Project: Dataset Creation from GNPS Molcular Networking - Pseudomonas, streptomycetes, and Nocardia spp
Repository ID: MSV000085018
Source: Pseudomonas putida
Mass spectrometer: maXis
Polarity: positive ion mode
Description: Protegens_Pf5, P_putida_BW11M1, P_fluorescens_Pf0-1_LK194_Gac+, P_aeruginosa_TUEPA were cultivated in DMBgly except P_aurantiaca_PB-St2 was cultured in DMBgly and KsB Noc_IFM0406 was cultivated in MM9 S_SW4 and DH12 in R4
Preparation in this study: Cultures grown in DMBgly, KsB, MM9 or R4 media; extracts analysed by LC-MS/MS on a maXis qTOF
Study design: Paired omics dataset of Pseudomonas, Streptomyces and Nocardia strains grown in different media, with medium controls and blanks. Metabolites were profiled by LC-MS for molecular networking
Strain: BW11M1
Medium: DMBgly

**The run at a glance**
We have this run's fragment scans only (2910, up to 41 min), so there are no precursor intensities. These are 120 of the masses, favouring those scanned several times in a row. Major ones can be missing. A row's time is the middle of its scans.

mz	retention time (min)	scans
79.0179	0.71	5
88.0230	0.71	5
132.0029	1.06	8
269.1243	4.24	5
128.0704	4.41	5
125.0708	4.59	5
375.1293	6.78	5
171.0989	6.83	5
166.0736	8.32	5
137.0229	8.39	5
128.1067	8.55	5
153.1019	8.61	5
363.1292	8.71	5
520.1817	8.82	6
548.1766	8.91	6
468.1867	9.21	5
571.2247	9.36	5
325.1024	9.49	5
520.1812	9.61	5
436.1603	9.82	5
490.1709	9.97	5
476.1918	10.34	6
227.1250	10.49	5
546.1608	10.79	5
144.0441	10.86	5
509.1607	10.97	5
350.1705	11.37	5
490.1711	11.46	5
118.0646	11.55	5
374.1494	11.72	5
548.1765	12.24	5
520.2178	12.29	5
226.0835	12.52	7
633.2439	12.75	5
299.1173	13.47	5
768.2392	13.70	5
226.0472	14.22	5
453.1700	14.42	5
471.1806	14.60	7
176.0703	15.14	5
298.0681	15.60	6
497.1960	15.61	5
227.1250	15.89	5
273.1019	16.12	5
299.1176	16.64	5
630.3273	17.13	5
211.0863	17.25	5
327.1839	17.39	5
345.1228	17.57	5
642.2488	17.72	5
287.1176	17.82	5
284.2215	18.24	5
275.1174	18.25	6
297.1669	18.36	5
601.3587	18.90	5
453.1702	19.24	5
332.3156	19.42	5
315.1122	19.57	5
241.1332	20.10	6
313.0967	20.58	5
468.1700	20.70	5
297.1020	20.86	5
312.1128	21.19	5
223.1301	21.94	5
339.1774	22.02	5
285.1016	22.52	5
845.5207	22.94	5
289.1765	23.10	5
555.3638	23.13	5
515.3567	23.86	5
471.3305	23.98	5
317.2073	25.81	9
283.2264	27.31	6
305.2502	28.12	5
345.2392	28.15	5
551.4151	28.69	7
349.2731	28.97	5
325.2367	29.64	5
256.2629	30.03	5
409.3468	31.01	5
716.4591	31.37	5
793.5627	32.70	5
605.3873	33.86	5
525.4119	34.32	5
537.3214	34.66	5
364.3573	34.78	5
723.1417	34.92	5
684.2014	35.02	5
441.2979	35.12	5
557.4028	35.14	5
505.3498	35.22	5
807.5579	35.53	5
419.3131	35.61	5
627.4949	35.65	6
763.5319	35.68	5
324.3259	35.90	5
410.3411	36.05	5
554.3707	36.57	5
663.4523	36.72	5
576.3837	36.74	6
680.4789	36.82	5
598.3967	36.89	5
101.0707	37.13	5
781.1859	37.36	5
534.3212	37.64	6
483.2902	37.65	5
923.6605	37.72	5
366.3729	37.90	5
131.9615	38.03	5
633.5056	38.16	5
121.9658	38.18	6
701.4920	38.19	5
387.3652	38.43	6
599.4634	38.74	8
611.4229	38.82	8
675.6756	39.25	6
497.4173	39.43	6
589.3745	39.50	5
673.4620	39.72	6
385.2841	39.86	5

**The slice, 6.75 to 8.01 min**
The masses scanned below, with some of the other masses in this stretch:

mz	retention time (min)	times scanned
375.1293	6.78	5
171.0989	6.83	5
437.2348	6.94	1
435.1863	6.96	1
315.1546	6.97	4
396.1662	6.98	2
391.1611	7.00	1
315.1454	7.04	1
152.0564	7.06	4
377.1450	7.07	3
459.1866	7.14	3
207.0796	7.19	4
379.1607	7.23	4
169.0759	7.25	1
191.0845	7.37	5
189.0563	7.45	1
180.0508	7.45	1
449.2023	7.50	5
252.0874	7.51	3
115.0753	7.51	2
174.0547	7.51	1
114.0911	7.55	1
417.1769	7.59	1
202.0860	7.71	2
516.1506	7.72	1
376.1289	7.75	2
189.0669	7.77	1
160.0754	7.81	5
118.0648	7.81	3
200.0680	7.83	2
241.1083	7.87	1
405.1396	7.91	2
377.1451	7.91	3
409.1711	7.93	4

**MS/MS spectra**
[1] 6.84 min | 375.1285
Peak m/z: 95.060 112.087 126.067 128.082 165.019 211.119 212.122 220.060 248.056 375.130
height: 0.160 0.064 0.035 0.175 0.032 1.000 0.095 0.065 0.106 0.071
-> Small ions: 128.082 C5H10N3O+, 112.087 C5H10N3+, 95.060 C5H7N2+.

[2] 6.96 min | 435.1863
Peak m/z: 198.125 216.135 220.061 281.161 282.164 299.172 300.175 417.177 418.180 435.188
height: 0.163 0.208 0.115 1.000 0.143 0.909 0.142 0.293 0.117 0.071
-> C20H27N4O7+; most likely C20H26N4O7 as [M+H]+. No structure assigned.
Structure candidates for C20H26N4O7 [M+H]+, most likely first:
CC(CNC(=O)C1N=C(c2cccc(O)c2O)OC1C)C(=O)NC1CCCN(O)C1=O 0.21
not listed 0.79
Peaks:
198.125 C9H16N3O2+
216.135 C9H18N3O3+
220.061 C11H10NO4+
299.172 C13H23N4O4+
417.177 C20H25N4O6+ (H2O lost)
435.188 precursor

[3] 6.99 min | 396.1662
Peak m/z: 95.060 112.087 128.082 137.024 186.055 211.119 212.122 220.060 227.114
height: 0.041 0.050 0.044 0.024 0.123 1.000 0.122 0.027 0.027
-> Tentative composition C20H22N5O4+.
Peaks:
95.060 C5H7N2+
112.087 C5H10N3+
128.082 C5H10N3O+
186.055 C11H8NO2+
211.119 C9H15N4O2+

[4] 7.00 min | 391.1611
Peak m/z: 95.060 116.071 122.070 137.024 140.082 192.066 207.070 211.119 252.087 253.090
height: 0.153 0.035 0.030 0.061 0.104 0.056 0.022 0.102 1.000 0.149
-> Small ions: 140.082 C6H10N3O+, 95.060 C5H7N2+.

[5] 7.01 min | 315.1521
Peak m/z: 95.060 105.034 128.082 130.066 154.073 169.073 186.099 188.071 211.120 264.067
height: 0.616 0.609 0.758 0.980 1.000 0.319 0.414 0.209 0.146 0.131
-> Small ions: 130.066 C9H8N+, 95.060 C5H7N2+.

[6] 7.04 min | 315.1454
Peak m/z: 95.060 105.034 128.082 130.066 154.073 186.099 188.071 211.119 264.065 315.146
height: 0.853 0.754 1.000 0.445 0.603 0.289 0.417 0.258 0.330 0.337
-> Small ions: 130.066 C9H8N+, 128.082 C5H10N3O+, 95.060 C5H7N2+.

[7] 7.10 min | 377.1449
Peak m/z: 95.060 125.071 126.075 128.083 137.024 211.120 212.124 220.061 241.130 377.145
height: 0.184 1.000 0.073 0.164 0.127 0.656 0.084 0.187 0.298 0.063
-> C17H21N4O6+; most likely C17H20N4O6 as [M+H]+. No structure assigned.
Peaks:
95.060 C5H7N2+
125.071 C6H9N2O+
128.083 C5H10N3O+
137.024 C7H5O3+
211.120 C9H15N4O2+
220.061 C11H10NO4+
241.130 C10H17N4O3+
377.145 precursor

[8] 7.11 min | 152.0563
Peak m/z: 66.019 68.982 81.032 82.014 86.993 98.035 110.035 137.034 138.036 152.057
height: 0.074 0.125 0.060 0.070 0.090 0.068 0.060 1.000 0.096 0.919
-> Ion formula C5H6N5O+; adduct and structure open.
Peaks:
98.035 C3H4N3O+ (C2H2N2 lost)
110.035 C4H4N3O+ (CH2N2 lost)
152.057 precursor

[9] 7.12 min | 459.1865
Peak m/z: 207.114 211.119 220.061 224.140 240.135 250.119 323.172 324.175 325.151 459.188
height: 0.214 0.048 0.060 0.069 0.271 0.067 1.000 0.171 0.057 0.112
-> Tentative composition C22H27N4O7+.
Peaks:
207.114 C11H15N2O2+
220.061 C11H10NO4+
224.140 C11H18N3O2+
240.135 C11H18N3O3+
250.119 C12H16N3O3+
323.172 C15H23N4O4+
325.151 C14H21N4O5+
459.188 precursor

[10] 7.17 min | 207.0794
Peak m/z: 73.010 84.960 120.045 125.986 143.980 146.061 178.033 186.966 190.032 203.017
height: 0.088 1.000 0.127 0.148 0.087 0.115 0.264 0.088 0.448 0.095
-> Likely calcium adduct ion: CaC9H15N2O+.

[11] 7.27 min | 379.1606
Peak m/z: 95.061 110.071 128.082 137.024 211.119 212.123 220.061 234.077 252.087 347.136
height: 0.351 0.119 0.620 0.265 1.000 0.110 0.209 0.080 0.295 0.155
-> C17H23N4O6+; most likely C17H22N4O6 as [M+H]+. No structure assigned.
Peaks:
95.061 C5H7N2+
110.071 C5H8N3+
128.082 C5H10N3O+
137.024 C7H5O3+
211.119 C9H15N4O2+
220.061 C11H10NO4+
234.077 C12H12NO4+
252.087 C12H14NO5+
347.136 C16H19N4O5+ (CH4O lost)

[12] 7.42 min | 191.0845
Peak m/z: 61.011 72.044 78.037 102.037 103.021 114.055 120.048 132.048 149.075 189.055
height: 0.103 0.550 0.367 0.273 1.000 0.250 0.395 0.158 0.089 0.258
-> C7H15N2O2S+; most likely C7H14N2O2S as [M+H]+. No structure assigned. Likely class: Carboxylic acids and derivatives.
Peaks:
61.011 C2H5S+
72.044 C3H6NO+
78.037 C2H8NS+
102.037 C4H8NS+ (C3H7NO2 lost)
103.021 C4H7OS+ (C3H8N2O lost)
114.055 C5H8NO2+ (C2H7NS lost)
120.048 C4H10NOS+ (C3H5NO lost)
132.048 C5H10NOS+ (C2H5NO lost)
149.075 C5H13N2OS+ (C2H2O lost)

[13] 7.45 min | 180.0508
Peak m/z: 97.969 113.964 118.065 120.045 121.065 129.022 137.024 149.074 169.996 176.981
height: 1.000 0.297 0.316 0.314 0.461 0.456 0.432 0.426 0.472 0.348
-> No annotation.

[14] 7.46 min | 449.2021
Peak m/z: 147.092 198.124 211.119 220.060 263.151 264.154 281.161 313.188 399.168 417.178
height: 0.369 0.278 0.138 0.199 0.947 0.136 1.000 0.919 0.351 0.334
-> Formula candidates: C21H29N4O7+, score 0.22. Losses from the precursor: CH4O to 417.178. Small ions: 147.092 C9H11N2+.

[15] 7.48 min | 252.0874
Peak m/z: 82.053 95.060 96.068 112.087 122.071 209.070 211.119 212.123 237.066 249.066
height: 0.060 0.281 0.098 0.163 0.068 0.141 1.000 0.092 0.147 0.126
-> Small ions: 122.071 C6H8N3+, 112.087 C5H10N3+, 95.060 C5H7N2+.

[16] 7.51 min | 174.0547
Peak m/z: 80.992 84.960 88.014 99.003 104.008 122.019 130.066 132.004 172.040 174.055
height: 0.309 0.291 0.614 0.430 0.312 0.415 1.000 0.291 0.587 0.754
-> C10H8NO2+; most likely C10H7NO2 as [M+H]+. No structure assigned. Much of the strong signal is not assigned to this ion.

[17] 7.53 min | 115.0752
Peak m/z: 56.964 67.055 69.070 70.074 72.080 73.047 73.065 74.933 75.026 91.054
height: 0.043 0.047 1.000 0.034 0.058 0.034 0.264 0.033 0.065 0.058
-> C6H11O2+; most likely C6H10O2 as [M+H]+. No structure assigned.
Structure candidates for C6H10O2 [M+H]+, most likely first:
Caprolactone, O=C1CCCCCO1 0.31
5-Hexanolide, CC1CCCC(=O)O1 0.05
Gamma-Caprolactone, CCC1CCC(=O)O1 0.04
not listed 0.60
Peaks:
67.055 C5H7+ (CH4O2 lost)
69.070 C5H9+ (CH2O2 lost)
73.065 C4H9O+ (C2H2O lost)

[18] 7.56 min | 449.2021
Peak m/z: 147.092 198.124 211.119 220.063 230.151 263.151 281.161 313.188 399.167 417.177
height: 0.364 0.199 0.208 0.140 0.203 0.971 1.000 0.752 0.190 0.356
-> Losses from the precursor: CH4O to 417.177. Small ions: 147.092 C9H11N2+.

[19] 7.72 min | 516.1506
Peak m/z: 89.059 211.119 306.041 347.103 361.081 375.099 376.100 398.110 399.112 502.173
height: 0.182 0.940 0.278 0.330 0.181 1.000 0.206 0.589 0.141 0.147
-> Small ions: 89.059 C4H9O2+.

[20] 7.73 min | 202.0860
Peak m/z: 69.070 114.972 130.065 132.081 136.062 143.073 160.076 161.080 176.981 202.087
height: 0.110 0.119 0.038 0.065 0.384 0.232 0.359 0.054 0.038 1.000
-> Tentative composition C12H12NO2+.

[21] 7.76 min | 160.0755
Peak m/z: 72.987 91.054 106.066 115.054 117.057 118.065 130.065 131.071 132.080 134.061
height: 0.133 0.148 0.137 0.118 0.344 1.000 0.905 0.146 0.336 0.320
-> [M+H]+ of C10H9NO; a weak lead is Indole-3-acetaldehyde, O=CCc1c[nH]c2ccccc12 or something close to it. Likely class: Indoles and derivatives.
Structure candidates for C10H9NO [M+H]+, most likely first:
Indole-3-acetaldehyde, O=CCc1c[nH]c2ccccc12 0.32
not listed 0.68
Peaks:
91.054 C7H7+ (C3H3NO lost)
106.066 C7H8N+ (C3H2O lost)
115.054 C9H7+ (CH3NO lost)
117.057 C8H7N+•
118.065 C8H8N+ (C2H2O lost)
130.065 C9H8N+ (CH2O lost)
132.080 C9H10N+ (CO lost)
134.061 C8H8NO+ (C2H2 lost)

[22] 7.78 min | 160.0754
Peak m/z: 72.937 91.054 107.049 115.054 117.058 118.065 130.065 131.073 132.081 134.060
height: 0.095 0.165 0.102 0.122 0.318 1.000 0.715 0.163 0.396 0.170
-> [M+H]+ of C10H9NO. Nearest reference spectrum Indole-3-acetaldehyde, O=CCc1c[nH]c2ccccc12; the fit is partial, so an isomer is as likely. (Indoles and derivatives).
Peaks:
91.054 C7H7+ (C3H3NO lost)
115.054 C9H7+ (CH3NO lost)
117.058 C8H7N+•
118.065 C8H8N+ (C2H2O lost)
130.065 C9H8N+ (CH2O lost)
131.073 C9H9N+•
132.081 C9H10N+ (CO lost)

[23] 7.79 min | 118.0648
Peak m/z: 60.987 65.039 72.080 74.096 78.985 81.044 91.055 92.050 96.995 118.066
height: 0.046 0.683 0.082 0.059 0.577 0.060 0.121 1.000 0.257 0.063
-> Ion formula C8H8N+; adduct and structure open. May be an in-source fragment.
Peaks:
65.039 C5H5+ (C3H3N lost)
91.055 C7H7+ (HCN lost)
92.050 C6H6N+ (C2H2 lost)
118.066 precursor

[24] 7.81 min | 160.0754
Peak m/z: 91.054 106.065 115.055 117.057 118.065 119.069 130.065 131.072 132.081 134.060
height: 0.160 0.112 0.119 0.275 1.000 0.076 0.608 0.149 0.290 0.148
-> [M+H]+ of C10H9NO; a weak lead is Indole-3-acetaldehyde, O=CCc1c[nH]c2ccccc12 or something close to it. Likely class: Indoles and derivatives.
Structure candidates for C10H9NO [M+H]+, most likely first:
Indole-3-acetaldehyde, O=CCc1c[nH]c2ccccc12 0.33
not listed 0.67
Peaks:
91.054 C7H7+ (C3H3NO lost)
106.065 C7H8N+ (C3H2O lost)
115.055 C9H7+ (CH3NO lost)
117.057 C8H7N+•
118.065 C8H8N+ (C2H2O lost)
130.065 C9H8N+ (CH2O lost)
131.072 C9H9N+•
132.081 C9H10N+ (CO lost)
134.060 C8H8NO+ (C2H2 lost)

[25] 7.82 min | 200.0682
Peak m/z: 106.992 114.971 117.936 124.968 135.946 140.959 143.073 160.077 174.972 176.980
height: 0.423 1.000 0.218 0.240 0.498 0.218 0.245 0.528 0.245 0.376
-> Unknown.

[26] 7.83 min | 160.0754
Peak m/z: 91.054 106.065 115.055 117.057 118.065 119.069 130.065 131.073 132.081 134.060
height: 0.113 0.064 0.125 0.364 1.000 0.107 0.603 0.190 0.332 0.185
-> [M+H]+ of C10H9NO; a weak lead is Indole-3-acetaldehyde, O=CCc1c[nH]c2ccccc12 or something close to it. Likely class: Indoles and derivatives.
Structure candidates for C10H9NO [M+H]+, most likely first:
Indole-3-acetaldehyde, O=CCc1c[nH]c2ccccc12 0.33
not listed 0.67
Peaks:
91.054 C7H7+ (C3H3NO lost)
106.065 C7H8N+ (C3H2O lost)
115.055 C9H7+ (CH3NO lost)
117.057 C8H7N+•
118.065 C8H8N+ (C2H2O lost)
130.065 C9H8N+ (CH2O lost)
131.073 C9H9N+•
132.081 C9H10N+ (CO lost)
134.060 C8H8NO+ (C2H2 lost)

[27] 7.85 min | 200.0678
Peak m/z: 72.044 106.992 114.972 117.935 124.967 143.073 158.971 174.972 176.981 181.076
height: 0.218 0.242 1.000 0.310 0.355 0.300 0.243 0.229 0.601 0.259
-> Small ions: 72.044 C3H6NO+.

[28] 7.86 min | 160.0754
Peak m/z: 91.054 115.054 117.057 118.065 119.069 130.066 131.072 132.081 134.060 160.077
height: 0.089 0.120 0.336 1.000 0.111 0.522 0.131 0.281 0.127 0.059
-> Likely Indole-3-acetaldehyde, O=CCc1c[nH]c2ccccc12 or a close isomer (C10H9NO, [M+H]+). Likely class: Indoles and derivatives.
Structure candidates for C10H9NO [M+H]+, most likely first:
Indole-3-acetaldehyde, O=CCc1c[nH]c2ccccc12 0.33
not listed 0.67
Peaks:
91.054 C7H7+ (C3H3NO lost)
115.054 C9H7+ (CH3NO lost)
117.057 C8H7N+•
118.065 C8H8N+ (C2H2O lost)
130.066 C9H8N+ (CH2O lost)
131.072 C9H9N+•
132.081 C9H10N+ (CO lost)
134.060 C8H8NO+ (C2H2 lost)
160.077 precursor

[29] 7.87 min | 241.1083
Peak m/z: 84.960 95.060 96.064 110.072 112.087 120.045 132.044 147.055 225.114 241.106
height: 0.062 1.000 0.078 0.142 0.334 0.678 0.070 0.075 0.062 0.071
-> Formula candidates: C13H13N4O+, score 0.89. Top candidate: [M+H]+ of C13H12N4O. Under C13H13N4O+: fragment formulas: 147.055 C8H7N2O+, 120.045 C7H6NO+, 110.072 C5H8N3+, 95.060 C5H7N2+.

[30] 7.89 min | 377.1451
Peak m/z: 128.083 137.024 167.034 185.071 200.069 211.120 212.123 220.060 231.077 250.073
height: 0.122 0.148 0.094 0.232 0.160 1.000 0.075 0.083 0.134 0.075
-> No annotation.

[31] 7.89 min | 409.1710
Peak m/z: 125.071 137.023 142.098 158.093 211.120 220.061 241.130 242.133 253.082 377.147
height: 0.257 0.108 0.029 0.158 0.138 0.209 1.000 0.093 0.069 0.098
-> Formula candidates: C18H25N4O7+, score 0.19. Small ions: 158.093 C6H12N3O2+, 125.071 C6H9N2O+.

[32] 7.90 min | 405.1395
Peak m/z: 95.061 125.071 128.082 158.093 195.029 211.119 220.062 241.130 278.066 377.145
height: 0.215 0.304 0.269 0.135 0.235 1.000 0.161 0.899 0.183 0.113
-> Formula candidates: C18H21N4O7+, score 0.43. Losses from the precursor: CO to 377.145. Small ions: 158.093 C6H12N3O2+, 128.082 C5H10N3O+, 125.071 C6H9N2O+, 95.061 C5H7N2+.

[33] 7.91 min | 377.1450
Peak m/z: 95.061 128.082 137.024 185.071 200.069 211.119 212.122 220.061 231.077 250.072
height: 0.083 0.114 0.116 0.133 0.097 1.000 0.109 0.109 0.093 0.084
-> Formula candidates: C17H21N4O6+, score 0.58. Top candidate: [M+H]+ of C17H20N4O6. Under C17H21N4O6+: fragments: 250.072 C12H12NO5+, 231.077 C12H11N2O3+, 220.061 C11H10NO4+, 211.119 C9H15N4O2+, 185.071 C11H9N2O+, 137.024 C7H5O3+, 128.082 C5H10N3O+, 95.061 C5H7N2+.

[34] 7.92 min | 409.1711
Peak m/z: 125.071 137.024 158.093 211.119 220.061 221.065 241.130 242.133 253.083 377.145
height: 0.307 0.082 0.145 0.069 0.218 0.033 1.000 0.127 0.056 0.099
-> Formula candidates: C18H25N4O7+, score 0.29. Small ions: 158.093 C6H12N3O2+, 125.071 C6H9N2O+.

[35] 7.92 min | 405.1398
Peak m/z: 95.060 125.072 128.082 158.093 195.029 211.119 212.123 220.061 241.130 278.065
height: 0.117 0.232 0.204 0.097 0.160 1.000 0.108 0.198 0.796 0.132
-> Formula candidates: C18H21N4O7+, score 0.51. Top candidate: [M+H]+ of C18H20N4O7. Under C18H21N4O7+: fragment formulas: 241.130 C10H17N4O3+, 220.061 C11H10NO4+, 211.119 C9H15N4O2+, 195.029 C9H7O5+, 158.093 C6H12N3O2+, 128.082 C5H10N3O+, 125.072 C6H9N2O+, 95.060 C5H7N2+.

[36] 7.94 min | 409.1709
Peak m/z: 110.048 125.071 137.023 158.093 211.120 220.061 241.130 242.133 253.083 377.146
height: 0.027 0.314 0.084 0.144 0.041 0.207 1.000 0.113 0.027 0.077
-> Formula candidates: C18H25N4O7+, score 0.29. Small ions: 158.093 C6H12N3O2+, 125.071 C6H9N2O+.

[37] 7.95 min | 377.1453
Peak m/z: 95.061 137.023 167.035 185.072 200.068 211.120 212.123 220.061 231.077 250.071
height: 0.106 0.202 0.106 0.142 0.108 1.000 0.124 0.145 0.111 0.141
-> Formula candidates: C17H21N4O6+, score 0.13. Small ions: 95.061 C5H7N2+.

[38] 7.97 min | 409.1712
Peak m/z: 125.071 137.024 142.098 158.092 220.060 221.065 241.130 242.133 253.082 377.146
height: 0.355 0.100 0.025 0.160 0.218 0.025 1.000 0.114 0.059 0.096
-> Formula candidates: C18H25N4O7+, score 0.21. Small ions: 158.092 C6H12N3O2+, 125.071 C6H9N2O+.

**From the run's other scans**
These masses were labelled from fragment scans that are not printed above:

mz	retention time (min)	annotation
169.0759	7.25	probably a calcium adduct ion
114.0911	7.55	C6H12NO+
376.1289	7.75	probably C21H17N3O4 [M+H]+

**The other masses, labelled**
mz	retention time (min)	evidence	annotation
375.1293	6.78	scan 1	unassigned
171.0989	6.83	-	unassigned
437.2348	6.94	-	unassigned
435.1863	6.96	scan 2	probably C20H26N4O7 [M+H]+
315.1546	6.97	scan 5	unassigned
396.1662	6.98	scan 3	tentatively C20H22N5O4+
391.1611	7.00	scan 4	unassigned
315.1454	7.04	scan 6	unassigned
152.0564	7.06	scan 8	C5H6N5O+
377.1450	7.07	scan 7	probably C17H20N4O6 [M+H]+
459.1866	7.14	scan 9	tentatively C22H27N4O7+
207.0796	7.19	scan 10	probably a calcium adduct ion
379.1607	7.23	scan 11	probably C17H22N4O6 [M+H]+
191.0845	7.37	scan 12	probably C7H14N2O2S [M+H]+
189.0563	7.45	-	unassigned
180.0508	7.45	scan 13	unassigned
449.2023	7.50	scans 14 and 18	unassigned
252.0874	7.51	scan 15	unassigned
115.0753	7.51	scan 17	probably C6H10O2 [M+H]+
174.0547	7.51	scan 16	probably C10H7NO2 [M+H]+ (the spectrum may be mixed)
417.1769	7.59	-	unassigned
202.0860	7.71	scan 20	tentatively C12H12NO2+
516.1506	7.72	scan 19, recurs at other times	unassigned (perhaps background, or a peak's tail)
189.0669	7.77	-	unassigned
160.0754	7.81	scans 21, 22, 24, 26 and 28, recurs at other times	likely Indole-3-acetaldehyde or an isomer, C10H9NO [M+H]+ (perhaps background, or a peak's tail)
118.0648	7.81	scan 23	probably C8H8N+
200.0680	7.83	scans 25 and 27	unassigned
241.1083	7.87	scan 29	unassigned
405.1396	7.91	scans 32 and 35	unassigned
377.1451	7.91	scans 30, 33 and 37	unassigned
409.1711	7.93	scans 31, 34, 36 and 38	unassigned